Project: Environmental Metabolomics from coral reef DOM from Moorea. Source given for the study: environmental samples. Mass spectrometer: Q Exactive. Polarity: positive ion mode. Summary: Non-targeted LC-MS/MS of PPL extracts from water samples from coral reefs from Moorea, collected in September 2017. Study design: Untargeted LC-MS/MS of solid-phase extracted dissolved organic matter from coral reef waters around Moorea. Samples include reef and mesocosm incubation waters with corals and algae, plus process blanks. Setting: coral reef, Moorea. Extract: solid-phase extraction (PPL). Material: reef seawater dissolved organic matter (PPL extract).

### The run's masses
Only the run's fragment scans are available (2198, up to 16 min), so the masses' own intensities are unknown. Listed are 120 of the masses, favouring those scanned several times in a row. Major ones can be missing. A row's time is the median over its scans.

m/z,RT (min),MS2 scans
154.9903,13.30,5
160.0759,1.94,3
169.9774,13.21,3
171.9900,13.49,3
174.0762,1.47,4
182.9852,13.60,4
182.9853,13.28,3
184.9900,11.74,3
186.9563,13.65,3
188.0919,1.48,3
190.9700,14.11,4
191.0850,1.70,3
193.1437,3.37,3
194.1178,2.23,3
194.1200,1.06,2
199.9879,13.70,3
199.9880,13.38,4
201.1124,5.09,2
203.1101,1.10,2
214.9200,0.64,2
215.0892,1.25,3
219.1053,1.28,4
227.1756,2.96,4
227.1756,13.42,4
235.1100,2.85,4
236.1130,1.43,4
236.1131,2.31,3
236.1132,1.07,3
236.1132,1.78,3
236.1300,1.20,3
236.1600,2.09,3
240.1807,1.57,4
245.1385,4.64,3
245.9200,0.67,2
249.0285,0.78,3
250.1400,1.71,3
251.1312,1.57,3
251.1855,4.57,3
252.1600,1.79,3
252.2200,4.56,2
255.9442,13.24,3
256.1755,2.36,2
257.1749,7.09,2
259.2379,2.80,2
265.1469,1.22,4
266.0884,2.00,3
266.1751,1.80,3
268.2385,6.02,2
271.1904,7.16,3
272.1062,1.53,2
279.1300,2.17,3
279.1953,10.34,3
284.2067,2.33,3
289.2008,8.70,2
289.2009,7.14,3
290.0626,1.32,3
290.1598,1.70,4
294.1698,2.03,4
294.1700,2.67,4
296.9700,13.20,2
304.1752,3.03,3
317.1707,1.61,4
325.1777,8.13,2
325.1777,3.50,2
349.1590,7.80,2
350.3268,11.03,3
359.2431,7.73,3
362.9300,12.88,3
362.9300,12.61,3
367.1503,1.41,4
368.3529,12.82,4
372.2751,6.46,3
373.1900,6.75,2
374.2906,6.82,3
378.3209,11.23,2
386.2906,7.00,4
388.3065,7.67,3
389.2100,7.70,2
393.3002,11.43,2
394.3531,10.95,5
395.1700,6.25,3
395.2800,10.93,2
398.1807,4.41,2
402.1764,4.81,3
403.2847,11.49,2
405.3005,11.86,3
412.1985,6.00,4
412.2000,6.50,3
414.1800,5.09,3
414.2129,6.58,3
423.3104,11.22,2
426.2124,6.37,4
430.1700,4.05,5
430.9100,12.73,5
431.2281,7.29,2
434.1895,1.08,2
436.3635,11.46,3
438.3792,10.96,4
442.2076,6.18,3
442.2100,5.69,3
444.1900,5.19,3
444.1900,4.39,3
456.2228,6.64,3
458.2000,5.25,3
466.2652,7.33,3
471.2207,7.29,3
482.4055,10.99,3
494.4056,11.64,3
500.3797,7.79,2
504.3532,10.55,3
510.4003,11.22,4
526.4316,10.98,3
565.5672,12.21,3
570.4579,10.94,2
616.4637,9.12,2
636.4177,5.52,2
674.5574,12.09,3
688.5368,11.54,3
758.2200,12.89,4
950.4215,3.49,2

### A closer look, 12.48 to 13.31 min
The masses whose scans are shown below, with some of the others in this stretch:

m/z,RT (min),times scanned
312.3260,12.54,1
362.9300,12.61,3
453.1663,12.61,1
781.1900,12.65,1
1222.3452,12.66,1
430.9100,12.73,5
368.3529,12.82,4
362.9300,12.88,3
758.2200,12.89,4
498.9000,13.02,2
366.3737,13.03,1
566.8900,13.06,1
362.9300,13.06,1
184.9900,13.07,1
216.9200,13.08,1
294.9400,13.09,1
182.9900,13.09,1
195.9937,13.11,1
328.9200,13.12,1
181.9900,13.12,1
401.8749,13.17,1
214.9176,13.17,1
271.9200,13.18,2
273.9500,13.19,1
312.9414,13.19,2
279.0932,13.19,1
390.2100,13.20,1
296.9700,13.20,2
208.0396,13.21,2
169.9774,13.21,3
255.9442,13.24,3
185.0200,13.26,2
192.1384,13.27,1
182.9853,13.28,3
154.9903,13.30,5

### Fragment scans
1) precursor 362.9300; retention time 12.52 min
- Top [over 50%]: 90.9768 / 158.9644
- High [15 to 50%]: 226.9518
Likely salt cluster ion.

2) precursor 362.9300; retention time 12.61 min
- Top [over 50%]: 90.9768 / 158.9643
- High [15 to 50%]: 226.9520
Likely salt cluster ion.

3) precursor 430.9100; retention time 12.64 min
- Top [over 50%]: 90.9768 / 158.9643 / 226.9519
Likely salt cluster ion.

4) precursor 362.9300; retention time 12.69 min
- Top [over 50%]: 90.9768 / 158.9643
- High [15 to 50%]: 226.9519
Likely salt cluster ion.

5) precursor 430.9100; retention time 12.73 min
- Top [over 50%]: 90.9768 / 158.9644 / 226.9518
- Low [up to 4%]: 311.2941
Likely salt cluster ion.

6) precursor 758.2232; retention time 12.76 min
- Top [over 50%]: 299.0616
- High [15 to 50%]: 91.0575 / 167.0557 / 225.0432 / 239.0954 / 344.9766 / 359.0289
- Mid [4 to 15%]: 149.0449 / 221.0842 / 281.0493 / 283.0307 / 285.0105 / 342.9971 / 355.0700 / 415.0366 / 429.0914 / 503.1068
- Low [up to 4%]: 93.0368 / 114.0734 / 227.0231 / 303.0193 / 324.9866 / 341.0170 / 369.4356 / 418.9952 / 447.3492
Likely siloxane background ion.

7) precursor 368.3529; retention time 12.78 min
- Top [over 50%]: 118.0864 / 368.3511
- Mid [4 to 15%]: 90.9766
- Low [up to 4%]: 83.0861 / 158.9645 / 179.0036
Best ion formula, uncertain: C23H46NO2+.
Peak formulas, by exact mass: 368.3511 C23H46NO2+ (precursor); 118.0864 C5H12NO2+

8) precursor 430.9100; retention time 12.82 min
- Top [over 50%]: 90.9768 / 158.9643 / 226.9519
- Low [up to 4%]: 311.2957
Likely salt cluster ion.

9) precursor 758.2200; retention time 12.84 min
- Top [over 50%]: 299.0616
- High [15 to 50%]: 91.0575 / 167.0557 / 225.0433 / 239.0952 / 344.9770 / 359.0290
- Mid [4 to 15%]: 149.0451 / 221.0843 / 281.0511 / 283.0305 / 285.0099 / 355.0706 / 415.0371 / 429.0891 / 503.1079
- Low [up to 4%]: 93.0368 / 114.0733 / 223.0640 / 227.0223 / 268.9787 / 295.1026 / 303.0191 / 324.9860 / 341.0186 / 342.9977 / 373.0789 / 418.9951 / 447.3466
Likely siloxane background ion.

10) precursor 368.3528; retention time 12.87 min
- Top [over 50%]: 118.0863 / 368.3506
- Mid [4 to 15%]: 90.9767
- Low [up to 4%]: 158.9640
Best ion formula, uncertain: C23H46NO2+.
Peak formulas, by exact mass: 368.3506 C23H46NO2+ (precursor); 118.0863 C5H12NO2+

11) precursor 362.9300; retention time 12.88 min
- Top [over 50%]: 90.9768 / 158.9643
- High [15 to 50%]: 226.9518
Likely salt cluster ion.

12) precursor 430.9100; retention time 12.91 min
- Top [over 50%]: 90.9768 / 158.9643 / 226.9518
Likely salt cluster ion.

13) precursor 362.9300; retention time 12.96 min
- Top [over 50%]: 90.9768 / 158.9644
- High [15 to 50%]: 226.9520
Likely salt cluster ion.

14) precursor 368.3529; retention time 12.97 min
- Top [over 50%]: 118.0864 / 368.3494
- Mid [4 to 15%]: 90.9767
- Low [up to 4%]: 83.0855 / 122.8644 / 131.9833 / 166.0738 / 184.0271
Formula candidates: C23H46NO2+, score 0.49. By mass alone: 118.0864 C5H12NO2+.

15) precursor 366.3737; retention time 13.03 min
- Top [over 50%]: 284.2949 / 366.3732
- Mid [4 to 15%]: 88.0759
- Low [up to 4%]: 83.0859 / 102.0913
[M+H]+ of C24H47NO; probably N-cyclohexyloctadecanamide, CCCCCCCCCCCCCCCCCC(=O)NC1CCCCC1 or a near isomer. Class: Fatty Acyls.
Peak formulas, by exact mass: 366.3732 C24H48NO+ (precursor); 284.2949 C18H38NO+ loss of C6H10; 88.0759 C4H10NO+

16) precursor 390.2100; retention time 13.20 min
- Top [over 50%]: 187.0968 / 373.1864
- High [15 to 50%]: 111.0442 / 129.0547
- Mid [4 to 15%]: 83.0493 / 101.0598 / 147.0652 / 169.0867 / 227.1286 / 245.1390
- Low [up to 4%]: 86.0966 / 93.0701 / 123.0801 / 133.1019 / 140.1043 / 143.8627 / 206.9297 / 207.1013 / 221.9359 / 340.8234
Best ion formula, uncertain: C16H33NNaO8+. This ion alone may not settle the call.
Peak formulas, by exact mass: 245.1390 C12H21O5+; 187.0968 C9H15O4+; 169.0867 C9H13O3+; 147.0652 C6H11O4+; 129.0547 C6H9O3+; 111.0442 C6H7O2+; 101.0598 C5H9O2+; 83.0493 C5H7O+

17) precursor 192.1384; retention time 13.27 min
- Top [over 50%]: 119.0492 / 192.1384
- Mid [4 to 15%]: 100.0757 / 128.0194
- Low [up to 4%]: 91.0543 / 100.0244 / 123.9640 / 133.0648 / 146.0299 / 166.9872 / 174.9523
Composition C12H18NO+; not identified further. Class: Benzene and substituted derivatives.
Peak formulas, by exact mass: 192.1384 C12H18NO+ (precursor); 119.0492 C8H7O+ loss of C4H11N; 100.0757 C5H10NO+ loss of C7H8

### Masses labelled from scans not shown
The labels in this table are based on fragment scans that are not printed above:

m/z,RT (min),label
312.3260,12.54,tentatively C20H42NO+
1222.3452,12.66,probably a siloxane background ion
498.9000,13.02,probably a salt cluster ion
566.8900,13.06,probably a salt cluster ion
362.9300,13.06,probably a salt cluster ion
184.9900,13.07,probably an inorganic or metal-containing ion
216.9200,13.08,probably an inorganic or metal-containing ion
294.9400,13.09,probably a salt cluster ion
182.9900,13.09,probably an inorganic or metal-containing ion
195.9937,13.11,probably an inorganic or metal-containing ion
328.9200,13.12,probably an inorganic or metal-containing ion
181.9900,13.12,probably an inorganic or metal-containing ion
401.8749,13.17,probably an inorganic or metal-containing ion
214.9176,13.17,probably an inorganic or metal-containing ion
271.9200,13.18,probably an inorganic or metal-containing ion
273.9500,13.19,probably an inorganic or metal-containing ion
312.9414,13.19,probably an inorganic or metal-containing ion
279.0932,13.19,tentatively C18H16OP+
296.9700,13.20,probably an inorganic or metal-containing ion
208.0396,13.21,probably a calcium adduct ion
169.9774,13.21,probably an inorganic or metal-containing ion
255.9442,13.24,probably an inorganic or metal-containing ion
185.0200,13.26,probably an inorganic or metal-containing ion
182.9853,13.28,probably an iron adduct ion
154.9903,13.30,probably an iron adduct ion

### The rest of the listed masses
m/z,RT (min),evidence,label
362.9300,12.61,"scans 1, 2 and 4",probably a salt cluster ion
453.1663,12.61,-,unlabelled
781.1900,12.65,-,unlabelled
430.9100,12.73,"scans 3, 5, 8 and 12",probably a salt cluster ion
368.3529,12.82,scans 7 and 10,tentatively C23H46NO2+
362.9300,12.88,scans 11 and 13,probably a salt cluster ion
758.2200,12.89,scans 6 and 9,probably a siloxane background ion
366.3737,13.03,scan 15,"likely N-cyclohexyloctadecanamide or an isomer, C24H47NO [M+H]+, usually a lab contaminant"
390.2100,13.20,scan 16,tentatively C16H33NNaO8+
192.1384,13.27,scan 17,C12H18NO+